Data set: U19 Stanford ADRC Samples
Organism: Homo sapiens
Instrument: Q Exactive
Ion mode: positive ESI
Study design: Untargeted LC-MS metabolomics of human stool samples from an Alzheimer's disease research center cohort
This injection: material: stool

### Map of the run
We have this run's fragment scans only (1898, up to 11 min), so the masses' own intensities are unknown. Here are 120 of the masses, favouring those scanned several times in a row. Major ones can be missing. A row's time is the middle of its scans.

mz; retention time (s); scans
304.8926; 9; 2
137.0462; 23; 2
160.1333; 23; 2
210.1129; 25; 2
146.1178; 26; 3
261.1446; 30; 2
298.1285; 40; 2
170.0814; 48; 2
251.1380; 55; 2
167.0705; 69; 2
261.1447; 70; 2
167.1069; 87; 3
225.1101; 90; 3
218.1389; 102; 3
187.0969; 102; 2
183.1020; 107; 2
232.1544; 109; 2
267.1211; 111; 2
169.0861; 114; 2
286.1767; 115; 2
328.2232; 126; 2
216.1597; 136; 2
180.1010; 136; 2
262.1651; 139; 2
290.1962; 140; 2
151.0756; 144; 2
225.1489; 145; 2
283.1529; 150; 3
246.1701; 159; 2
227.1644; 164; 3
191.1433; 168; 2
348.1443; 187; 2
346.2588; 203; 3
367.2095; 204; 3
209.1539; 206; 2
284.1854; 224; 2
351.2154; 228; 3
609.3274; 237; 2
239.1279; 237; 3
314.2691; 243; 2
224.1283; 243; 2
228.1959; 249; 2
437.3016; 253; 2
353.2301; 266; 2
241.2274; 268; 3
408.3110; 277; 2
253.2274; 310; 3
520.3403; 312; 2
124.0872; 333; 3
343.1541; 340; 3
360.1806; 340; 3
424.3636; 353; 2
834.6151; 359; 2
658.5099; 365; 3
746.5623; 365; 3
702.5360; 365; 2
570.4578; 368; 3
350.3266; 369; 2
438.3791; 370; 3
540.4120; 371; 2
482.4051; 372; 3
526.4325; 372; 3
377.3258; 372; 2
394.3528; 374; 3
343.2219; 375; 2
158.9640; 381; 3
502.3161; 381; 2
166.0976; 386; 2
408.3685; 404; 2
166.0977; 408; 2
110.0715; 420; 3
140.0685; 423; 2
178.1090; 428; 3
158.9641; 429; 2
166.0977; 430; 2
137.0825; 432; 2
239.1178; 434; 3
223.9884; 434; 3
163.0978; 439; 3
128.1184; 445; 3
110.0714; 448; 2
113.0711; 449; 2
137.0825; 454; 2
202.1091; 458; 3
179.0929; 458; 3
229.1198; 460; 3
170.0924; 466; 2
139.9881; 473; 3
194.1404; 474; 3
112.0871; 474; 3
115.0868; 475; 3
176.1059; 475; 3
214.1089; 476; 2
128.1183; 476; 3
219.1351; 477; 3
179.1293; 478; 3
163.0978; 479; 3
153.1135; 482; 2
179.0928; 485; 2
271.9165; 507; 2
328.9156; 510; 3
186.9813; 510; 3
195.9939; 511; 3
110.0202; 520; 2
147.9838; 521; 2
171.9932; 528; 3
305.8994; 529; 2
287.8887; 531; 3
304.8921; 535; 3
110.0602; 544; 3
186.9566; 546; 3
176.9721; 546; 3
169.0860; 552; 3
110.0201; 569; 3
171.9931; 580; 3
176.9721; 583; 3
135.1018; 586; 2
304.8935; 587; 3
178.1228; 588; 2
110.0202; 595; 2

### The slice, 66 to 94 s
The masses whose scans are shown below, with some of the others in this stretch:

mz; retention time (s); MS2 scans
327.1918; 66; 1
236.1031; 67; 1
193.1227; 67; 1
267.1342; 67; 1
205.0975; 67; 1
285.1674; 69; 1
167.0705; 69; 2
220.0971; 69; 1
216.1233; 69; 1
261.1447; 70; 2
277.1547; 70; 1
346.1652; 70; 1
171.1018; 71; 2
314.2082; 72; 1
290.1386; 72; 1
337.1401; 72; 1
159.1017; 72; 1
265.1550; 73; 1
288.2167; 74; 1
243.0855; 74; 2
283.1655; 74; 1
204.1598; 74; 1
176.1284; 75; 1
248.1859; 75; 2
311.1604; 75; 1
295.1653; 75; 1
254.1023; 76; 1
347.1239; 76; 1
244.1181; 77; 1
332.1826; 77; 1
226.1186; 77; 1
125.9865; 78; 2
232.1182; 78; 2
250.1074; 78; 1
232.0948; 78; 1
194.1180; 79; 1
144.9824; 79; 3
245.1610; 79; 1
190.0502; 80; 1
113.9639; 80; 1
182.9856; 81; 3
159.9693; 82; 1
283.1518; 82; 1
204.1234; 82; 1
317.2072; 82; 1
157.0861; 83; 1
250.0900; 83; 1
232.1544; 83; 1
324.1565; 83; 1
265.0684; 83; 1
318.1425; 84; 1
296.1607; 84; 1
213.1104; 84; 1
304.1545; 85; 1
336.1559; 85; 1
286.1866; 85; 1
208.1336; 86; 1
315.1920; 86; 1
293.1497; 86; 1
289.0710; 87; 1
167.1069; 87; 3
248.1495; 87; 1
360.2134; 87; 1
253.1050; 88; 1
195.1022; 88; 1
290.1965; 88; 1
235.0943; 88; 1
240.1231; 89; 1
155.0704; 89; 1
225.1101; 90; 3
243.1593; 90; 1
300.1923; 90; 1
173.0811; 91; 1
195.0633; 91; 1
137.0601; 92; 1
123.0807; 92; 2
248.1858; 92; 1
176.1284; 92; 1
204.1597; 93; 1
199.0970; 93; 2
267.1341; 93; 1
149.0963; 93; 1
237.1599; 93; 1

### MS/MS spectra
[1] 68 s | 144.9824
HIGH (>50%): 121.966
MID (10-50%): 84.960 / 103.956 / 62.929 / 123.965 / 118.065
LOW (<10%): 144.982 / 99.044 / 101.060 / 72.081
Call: Likely inorganic or metal-containing ion. This scan alone may not settle the call. Estimated probability 0.78.

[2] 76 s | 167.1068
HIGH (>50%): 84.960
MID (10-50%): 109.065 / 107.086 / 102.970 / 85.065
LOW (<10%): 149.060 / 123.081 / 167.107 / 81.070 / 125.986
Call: Likely formula C10H14O2 ([M+H]+, ion C10H15O2+). Some main peaks are unassigned, so the spectrum may be mixed.

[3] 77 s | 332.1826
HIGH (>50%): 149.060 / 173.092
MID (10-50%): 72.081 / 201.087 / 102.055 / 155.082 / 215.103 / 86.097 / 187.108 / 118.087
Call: Likely formula C14H25N3O6 ([M+H]+, ion C14H26N3O6+). Estimated probability 0.95.
Peaks: 72.081 C4H10N+; 86.097 C5H12N+; 102.055 C4H8NO2+; 118.087 C5H12NO2+; 149.060 C9H9O2+; 155.082 C7H11N2O2+; 173.092 C7H13N2O3+; 187.108 C8H15N2O3+; 201.087 C8H13N2O4+; 215.103 C9H15N2O4+

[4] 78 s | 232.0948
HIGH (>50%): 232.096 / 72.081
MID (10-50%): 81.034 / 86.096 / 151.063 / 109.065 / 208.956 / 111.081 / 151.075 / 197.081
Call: Likely formula C11H15NO3 ([M+Na]+, ion C11H15NNaO3+). Estimated probability 0.76.
Peaks: 72.081 C4H10N+; 81.034 C5H5O+; 86.096 C5H12N+; 109.065 C7H9O+; 111.081 C7H11O+; 151.063 C8H9NO2+•; 151.075 C9H11O2+ (C2H4NNaO lost); 232.096 C11H15NNaO3+ precursor

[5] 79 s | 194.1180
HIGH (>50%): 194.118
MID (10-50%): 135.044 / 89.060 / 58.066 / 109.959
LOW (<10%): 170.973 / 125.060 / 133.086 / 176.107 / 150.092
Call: Likely formula C11H15NO2 ([M+H]+, ion C11H16NO2+). Estimated probability 0.85.
Peaks: 58.066 C3H8N+; 125.060 C7H9O2+ (C4H7N lost); 135.044 C8H7O2+ (C3H9N lost); 150.092 C9H12NO+ (C2H4O lost); 176.107 C11H14NO+ (H2O lost); 194.118 C11H16NO2+ precursor

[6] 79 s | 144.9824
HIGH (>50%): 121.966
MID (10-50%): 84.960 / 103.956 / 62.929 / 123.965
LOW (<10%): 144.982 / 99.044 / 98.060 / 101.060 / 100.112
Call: Likely inorganic or metal-containing ion. Estimated probability 0.80.

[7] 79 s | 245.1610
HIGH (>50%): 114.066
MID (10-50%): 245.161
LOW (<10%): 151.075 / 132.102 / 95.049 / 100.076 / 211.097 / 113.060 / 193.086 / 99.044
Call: Level 4: C10H20N4O3 | [M+H]+.
Peaks: 95.049 C6H7O+; 99.044 C5H7O2+; 100.076 C5H10NO+; 113.060 C6H9O2+; 114.066 C4H8N3O+; 132.102 C6H14NO2+; 245.161 C10H21N4O3+ precursor

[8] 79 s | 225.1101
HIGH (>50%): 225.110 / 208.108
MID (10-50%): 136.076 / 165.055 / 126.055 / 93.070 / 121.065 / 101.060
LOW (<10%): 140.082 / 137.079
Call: Likely formula C10H18O4 ([M+Na]+, ion C10H18NaO4+). Estimated probability 0.73.
Peaks: 93.070 C7H9+; 101.060 C5H9O2+; 121.065 C8H9O+; 225.110 C10H18NaO4+ precursor

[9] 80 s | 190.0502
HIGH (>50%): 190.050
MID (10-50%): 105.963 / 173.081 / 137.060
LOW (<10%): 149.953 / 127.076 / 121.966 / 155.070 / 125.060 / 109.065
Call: Best ion formula, uncertain: C10H8NO3+. Another ion of the same compound would help confirm this.

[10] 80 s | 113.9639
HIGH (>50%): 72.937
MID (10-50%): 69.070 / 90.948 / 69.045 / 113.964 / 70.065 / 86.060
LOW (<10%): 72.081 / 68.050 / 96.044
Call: Likely iron adduct ion: FeC2H4NO+. Estimated probability 0.97.

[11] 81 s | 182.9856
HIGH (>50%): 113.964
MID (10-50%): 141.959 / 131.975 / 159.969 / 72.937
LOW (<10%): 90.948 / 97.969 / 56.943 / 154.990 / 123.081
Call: Likely inorganic or metal-containing ion. Estimated probability 0.80.

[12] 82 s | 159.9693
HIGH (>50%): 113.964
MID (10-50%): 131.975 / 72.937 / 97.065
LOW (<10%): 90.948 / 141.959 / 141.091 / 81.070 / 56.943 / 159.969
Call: Likely inorganic or metal-containing ion. Estimated probability 0.80.

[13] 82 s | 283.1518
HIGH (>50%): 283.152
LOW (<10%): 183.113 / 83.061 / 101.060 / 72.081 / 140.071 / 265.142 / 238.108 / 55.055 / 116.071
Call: Neutral losses: H2O to 265.142. Fragments with one fitting formula: 116.071 C5H10NO2+, 83.061 C4H7N2+, 72.081 C4H10N+, 55.055 C4H7+. Formula candidates: C11H19N6O3+, score 0.38.

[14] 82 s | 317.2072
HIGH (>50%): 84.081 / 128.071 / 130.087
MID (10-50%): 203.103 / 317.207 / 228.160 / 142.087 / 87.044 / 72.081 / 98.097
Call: Likely formula C15H28N2O5 ([M+H]+, ion C15H29N2O5+). Estimated probability 0.86.
Peaks: 72.081 C4H10N+; 84.081 C5H10N+; 87.044 C4H7O2+; 98.097 C6H12N+; 128.071 C6H10NO2+; 130.087 C6H12NO2+; 142.087 C7H12NO2+; 203.103 C8H15N2O4+; 228.160 C12H22NO3+ (C3H7NO2 lost); 317.207 C15H29N2O5+ precursor

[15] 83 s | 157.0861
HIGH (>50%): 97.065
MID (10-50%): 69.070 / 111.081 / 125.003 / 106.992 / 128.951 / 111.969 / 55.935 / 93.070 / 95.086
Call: Likely formula C8H12O3 ([M+H]+, ion C8H13O3+). Estimated probability 0.75.
Peaks: 69.070 C5H9+ (C3H4O3 lost); 93.070 C7H9+ (CH2O2 + H2O lost); 95.086 C7H11+ (CH2O3 lost); 97.065 C6H9O+ (C2H4O2 lost); 111.081 C7H11O+ (CH2O2 lost)

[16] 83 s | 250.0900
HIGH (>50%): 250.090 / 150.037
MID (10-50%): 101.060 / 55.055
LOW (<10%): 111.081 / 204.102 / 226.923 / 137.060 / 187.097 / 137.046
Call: Best ion formula, uncertain: C13H16NO2S+. Estimated probability 0.61.
Peaks: 55.055 C4H7+; 101.060 C5H9O2+; 111.081 C7H11O+; 137.060 C8H9O2+; 150.037 C8H8NS+; 204.102 C12H14NO2+ (CH2S lost); 250.090 C13H16NO2S+ precursor

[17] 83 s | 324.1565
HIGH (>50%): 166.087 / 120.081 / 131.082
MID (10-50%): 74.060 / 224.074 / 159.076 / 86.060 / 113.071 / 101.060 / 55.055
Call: [M+H]+ of C15H21N3O5; a weak lead is Gly-Thr-Phe, CC(O)C(NC(=O)CN)C(=O)NC(Cc1ccccc1)C(=O)O or something close to it. Estimated probability 0.51.
Peaks: 55.055 C4H7+; 74.060 C3H8NO+; 86.060 C4H8NO+; 101.060 C5H9O2+; 113.071 C5H9N2O+; 120.081 C8H10N+; 131.082 C5H11N2O2+; 159.076 C6H11N2O3+; 166.087 C9H12NO2+

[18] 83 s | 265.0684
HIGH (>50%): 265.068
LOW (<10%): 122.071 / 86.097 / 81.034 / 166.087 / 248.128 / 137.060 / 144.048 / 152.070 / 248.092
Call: Fragments with one fitting formula: 86.097 C5H12N+. Often a marker: 86.097 (leucine or isoleucine immonium); isomers are possible.

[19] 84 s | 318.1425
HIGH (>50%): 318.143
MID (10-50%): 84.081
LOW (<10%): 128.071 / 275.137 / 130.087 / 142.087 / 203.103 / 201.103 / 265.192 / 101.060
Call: Best ion formula, uncertain: C14H21N3NaO4+. Estimated probability 0.51.
Peaks: 84.081 C5H10N+; 101.060 C5H9O2+; 128.071 C6H10NO2+; 130.087 C6H12NO2+; 142.087 C7H12NO2+; 201.103 C12H13N2O+; 203.103 C8H15N2O4+; 275.137 C13H20N2NaO3+ (HNCO lost); 318.143 C14H21N3NaO4+ precursor

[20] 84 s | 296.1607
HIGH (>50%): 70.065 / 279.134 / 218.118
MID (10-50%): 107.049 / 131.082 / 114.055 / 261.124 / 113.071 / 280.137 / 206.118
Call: Ion formula C14H22N3O4+; adduct and structure open. Estimated probability 0.98.
Peaks: 70.065 C4H8N+; 107.049 C7H7O+; 113.071 C5H9N2O+; 114.055 C5H8NO2+; 131.082 C5H11N2O2+; 206.118 C12H16NO2+ (C2H6N2O2 lost); 218.118 C13H16NO2+ (CH6N2O2 lost); 261.124 C14H17N2O3+ (H2O + NH3 lost); 279.134 C14H19N2O4+ (NH3 lost)

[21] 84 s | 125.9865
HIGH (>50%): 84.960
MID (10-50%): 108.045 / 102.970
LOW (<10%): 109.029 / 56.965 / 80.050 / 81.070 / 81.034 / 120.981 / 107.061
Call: Likely calcium adduct ion: CaC3H4NO2+. Estimated probability 0.65.

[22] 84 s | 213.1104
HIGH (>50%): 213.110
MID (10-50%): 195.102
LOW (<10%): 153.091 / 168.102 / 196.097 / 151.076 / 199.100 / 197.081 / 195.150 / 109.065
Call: Fragments with one fitting formula: 109.065 C7H9O+.

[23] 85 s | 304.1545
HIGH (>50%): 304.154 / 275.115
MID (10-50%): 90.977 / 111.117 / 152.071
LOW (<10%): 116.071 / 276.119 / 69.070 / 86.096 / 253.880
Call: Best ion formula, uncertain: C17H22NO4+. Estimated probability 0.87.
Ranked candidates for C17H21NO4 [M+H]+: Hydromorphinol, CN1CCC23c4c5ccc(O)c4OC2C(O)CCC3(O)C1C5: 0.46; something else: 0.54
Peaks: 69.070 C5H9+; 86.096 C5H12N+; 111.117 C8H15+; 116.071 C5H10NO2+; 152.071 C8H10NO2+; 275.115 C15H17NO4+•; 304.154 C17H22NO4+ precursor

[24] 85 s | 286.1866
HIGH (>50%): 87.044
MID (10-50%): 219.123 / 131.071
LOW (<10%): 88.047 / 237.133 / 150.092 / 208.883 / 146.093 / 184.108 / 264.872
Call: Best ion formula, uncertain: C11H28NO7+. Estimated probability 0.71.
Ranked candidates for C11H24O7 [M+NH4]+: COC(O)COCCOCCOCCOCCO: 0.15; something else: 0.85
Peaks: 87.044 C4H7O2+; 131.071 C6H11O3+; 219.123 C10H19O5+; 237.133 C10H21O6+

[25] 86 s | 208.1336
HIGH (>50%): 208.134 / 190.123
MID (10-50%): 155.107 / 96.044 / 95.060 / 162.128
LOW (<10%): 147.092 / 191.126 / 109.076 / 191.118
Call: Best ion formula, uncertain: C12H18NO2+. Estimated probability 0.82.
Peaks: 96.044 C5H6NO+; 155.107 C9H15O2+ (C3H3N lost); 162.128 C11H16N+ (CH2O2 lost); 190.123 C12H16NO+ (H2O lost); 208.134 C12H18NO2+ precursor

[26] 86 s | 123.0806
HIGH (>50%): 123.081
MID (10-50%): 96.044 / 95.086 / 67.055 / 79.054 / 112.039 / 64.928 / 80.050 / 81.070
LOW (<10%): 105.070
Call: Ion formula C8H11O+; adduct and structure open.

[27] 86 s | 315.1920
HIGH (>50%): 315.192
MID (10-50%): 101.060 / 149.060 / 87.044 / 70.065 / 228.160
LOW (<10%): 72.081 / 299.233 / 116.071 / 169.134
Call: Best ion formula, uncertain: C15H27N2O5+. Estimated probability 0.53.
Peaks: 70.065 C4H8N+; 72.081 C4H10N+; 87.044 C4H7O2+; 101.060 C5H9O2+; 116.071 C5H10NO2+; 149.060 C9H9O2+; 169.134 C9H17N2O+; 228.160 C12H22NO3+ (C3H5NO2 lost); 315.192 C15H27N2O5+ precursor

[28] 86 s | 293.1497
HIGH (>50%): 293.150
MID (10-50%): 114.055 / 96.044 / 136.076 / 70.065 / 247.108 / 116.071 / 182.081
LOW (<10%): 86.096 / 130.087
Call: Best ion formula, uncertain: C15H21N2O4+. Estimated probability 0.85.
Peaks: 70.065 C4H8N+; 86.096 C5H12N+; 96.044 C5H6NO+; 114.055 C5H8NO2+; 116.071 C5H10NO2+; 130.087 C6H12NO2+; 136.076 C8H10NO+; 182.081 C9H12NO3+; 247.108 C13H15N2O3+ (C2H6O lost); 293.150 C15H21N2O4+ precursor

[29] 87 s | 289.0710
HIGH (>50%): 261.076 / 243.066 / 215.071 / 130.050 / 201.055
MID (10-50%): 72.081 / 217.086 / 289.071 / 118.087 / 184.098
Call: Likely formula C15H12O6 ([M+H]+, ion C15H13O6+). Estimated probability 0.82.
Peaks: 201.055 C12H9O3+ (C3H4O3 lost); 215.071 C13H11O3+ (C2H2O3 lost); 217.086 C13H13O3+ (C2O3 lost); 243.066 C14H11O4+ (CH2O2 lost); 261.076 C14H13O5+ (CO lost); 289.071 C15H13O6+ precursor

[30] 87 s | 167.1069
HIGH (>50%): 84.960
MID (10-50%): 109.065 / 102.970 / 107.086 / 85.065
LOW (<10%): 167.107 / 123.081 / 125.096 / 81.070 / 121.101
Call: Appears at about the same time as scan 8, and together they fit one molecule, C10H18O4, as [M+Na]+ there and [M+H-2H2O]+ here. So this ion is probably C10H15O2+.

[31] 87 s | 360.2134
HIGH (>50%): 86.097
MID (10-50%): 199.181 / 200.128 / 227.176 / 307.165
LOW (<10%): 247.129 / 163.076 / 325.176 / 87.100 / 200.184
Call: [M+H]+ of C16H29N3O6; a weak lead is Leu-Leu-Asp, CC(C)CC(N)C(=O)NC(CC(C)C)C(=O)NC(CC(=O)O)C(=O)O or something close to it. Estimated probability 0.51.
Ranked candidates for C16H29N3O6 [M+H]+: Leu-Leu-Asp, CC(C)CC(N)C(=O)NC(CC(C)C)C(=O)NC(CC(=O)O)C(=O)O: 0.26; Leu-Ile-Asp, CCC(C)C(NC(=O)C(N)CC(C)C)C(=O)NC(CC(=O)O)C(=O)O: 0.07; Ile-Leu-Asp, CCC(C)C(N)C(=O)NC(CC(C)C)C(=O)NC(CC(=O)O)C(=O)O: 0.05; Ile-Ile-Asp, CCC(C)C(N)C(=O)NC(C(=O)NC(CC(=O)O)C(=O)O)C(C)CC: 0.05; something else: 0.57
Peaks: 86.097 C5H12N+; 163.076 C10H11O2+; 199.181 C11H23N2O+; 200.128 C10H18NO3+; 227.176 C12H23N2O2+; 247.129 C10H19N2O5+; 307.165 C16H23N2O4+ (2 H2O + NH3 lost); 325.176 C16H25N2O5+ (H2O + NH3 lost)

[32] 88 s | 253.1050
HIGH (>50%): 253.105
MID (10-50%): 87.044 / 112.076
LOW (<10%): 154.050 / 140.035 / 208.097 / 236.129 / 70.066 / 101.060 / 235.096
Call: Neutral losses: H2O to 235.096. Fragments with one fitting formula: 112.076 C6H10NO+, 87.044 C4H7O2+, 70.066 C4H8N+. Often a marker: 70.066 (proline immonium); isomers are possible. Formula candidates: C7H18N4O4P+, score 0.29.

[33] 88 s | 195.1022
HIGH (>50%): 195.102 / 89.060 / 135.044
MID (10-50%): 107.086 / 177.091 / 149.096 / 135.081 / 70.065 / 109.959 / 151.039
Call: Neutral losses: H2O to 177.091, CH2O2 to 149.096, C2H4O2 to 135.081. Fragments with one fitting formula: 107.086 C8H11+, 89.060 C4H9O2+, 70.065 C4H8N+. Often a marker: 89.060 (polyethylene glycol unit), 70.065 (proline immonium); isomers are possible.

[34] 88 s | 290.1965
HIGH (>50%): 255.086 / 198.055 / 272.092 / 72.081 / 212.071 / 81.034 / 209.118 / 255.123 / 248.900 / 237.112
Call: Best ion formula, uncertain: C14H28NO5+. This scan alone may not settle the call.

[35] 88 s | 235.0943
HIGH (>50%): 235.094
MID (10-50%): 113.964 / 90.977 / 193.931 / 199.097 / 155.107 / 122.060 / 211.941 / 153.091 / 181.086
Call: Ion formula C11H16NaO4+; adduct and structure open. Another ion of the same compound would help confirm this.

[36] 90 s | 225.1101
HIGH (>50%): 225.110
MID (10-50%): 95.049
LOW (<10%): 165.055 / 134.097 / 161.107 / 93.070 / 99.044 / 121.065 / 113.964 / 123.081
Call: Likely formula C10H18O4 ([M+Na]+, ion C10H18NaO4+). Estimated probability 0.82.
Peaks: 93.070 C7H9+; 95.049 C6H7O+; 99.044 C5H7O2+; 121.065 C8H9O+; 123.081 C8H11O+; 225.110 C10H18NaO4+ precursor

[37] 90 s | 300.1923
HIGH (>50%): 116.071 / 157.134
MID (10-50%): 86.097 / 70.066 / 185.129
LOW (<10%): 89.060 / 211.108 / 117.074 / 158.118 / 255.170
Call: Level 3: related to the [M+H]+ ion of H-Ile-Pro-OH, CCC(C)C(N)C(=O)N1CCCC1C(=O)O, with +C3H5NO (+71.0371 Da). (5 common, 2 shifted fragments) So [M+H]+ of C14H25N3O4. The formula is firmer than the structure.
Peaks: 70.066 C4H8N+; 86.097 C5H12N+; 116.071 C5H10NO2+; 157.134 C8H17N2O+

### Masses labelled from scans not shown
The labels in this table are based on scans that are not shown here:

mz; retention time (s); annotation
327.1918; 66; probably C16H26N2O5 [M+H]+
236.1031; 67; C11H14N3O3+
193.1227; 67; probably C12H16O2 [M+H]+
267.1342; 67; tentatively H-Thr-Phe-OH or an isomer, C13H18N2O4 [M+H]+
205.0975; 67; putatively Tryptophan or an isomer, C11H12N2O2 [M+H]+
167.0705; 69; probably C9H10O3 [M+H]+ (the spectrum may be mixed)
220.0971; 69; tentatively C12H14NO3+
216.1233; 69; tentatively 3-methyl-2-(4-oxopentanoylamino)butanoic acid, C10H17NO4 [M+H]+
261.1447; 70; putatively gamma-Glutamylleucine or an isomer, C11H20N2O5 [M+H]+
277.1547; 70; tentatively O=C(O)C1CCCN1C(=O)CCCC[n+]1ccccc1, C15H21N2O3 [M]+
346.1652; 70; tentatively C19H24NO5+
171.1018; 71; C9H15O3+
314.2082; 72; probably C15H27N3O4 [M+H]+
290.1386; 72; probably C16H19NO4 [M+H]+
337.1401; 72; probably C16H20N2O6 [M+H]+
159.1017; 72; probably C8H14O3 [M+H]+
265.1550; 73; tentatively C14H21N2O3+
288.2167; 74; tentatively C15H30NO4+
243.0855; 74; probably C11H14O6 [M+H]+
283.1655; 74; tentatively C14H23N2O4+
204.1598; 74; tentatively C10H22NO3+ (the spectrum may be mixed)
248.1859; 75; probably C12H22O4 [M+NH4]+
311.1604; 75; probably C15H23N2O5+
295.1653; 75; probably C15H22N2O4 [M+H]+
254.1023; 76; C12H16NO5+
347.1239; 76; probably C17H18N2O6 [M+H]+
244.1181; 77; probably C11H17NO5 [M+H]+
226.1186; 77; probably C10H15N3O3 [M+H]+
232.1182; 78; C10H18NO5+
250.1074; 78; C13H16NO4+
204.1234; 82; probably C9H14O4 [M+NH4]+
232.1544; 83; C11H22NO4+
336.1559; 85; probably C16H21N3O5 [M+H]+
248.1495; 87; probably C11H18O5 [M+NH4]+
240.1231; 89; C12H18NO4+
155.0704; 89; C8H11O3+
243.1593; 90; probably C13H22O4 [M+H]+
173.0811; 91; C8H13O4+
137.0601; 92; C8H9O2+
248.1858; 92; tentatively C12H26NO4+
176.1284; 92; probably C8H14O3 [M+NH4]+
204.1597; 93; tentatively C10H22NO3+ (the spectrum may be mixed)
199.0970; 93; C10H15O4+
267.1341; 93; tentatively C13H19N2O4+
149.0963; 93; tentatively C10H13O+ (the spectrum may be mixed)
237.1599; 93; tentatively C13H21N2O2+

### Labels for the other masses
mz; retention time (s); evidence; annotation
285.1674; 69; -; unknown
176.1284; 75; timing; probably [M+NH4]+ of the molecule that gives 159.1017 (C8H14O3)
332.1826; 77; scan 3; probably C14H25N3O6 [M+H]+
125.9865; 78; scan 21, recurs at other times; probably a calcium adduct ion (perhaps background, or a peak's tail)
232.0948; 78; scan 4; probably C11H15NO3 [M+Na]+
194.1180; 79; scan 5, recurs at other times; probably C11H15NO2 [M+H]+ (perhaps background, or a peak's tail)
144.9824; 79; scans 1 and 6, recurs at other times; probably an inorganic or metal-containing ion (perhaps background, or a peak's tail)
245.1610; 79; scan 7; probably C10H20N4O3 [M+H]+
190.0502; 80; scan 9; tentatively C10H8NO3+
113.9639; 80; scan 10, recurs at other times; probably an iron adduct ion (perhaps background, or a peak's tail)
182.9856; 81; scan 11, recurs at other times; probably an inorganic or metal-containing ion (perhaps background, or a peak's tail)
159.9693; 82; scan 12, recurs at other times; probably an inorganic or metal-containing ion (perhaps background, or a peak's tail)
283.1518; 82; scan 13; unknown
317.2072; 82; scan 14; probably C15H28N2O5 [M+H]+
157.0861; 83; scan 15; probably C8H12O3 [M+H]+
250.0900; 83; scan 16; tentatively C13H16NO2S+
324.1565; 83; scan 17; tentatively Gly-Thr-Phe or an isomer, C15H21N3O5 [M+H]+
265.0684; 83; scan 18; unknown
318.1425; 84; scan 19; tentatively C14H21N3NaO4+
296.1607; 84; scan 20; C14H22N3O4+
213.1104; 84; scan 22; unknown
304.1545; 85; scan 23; tentatively C17H22NO4+
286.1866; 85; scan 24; tentatively C11H28NO7+
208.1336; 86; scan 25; tentatively C12H18NO2+
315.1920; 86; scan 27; tentatively C15H27N2O5+
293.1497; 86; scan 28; tentatively C15H21N2O4+
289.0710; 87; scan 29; probably C15H12O6 [M+H]+
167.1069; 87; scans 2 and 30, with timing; probably [M+H-2H2O]+ of the molecule that gives 225.1101 (C10H18O4)
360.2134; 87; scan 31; tentatively Leu-Leu-Asp or an isomer, C16H29N3O6 [M+H]+
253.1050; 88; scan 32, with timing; probably [M+Na]+ of the molecule that gives 248.1495 (C11H18O5)
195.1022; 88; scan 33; unknown
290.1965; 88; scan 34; tentatively C14H28NO5+
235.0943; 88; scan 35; probably C11H16NaO4+
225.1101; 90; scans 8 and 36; probably C10H18O4 [M+Na]+
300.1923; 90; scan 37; probably C14H25N3O4 [M+H]+
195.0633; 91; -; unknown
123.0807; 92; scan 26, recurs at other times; probably C8H11O+ (perhaps background, or a peak's tail)

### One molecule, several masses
- At 72 s, 2 masses probably come from one molecule, C8H14O3: 159.1017 [M+H]+ and 176.1284 [M+NH4]+.
- At 87 s, 2 masses probably come from one molecule, C11H18O5: 248.1495 [M+NH4]+ and 253.1050 [M+Na]+.
- At 90 s, 2 masses probably come from one molecule, C10H18O4: 225.1101 [M+Na]+ and 167.1069 [M+H-2H2O]+.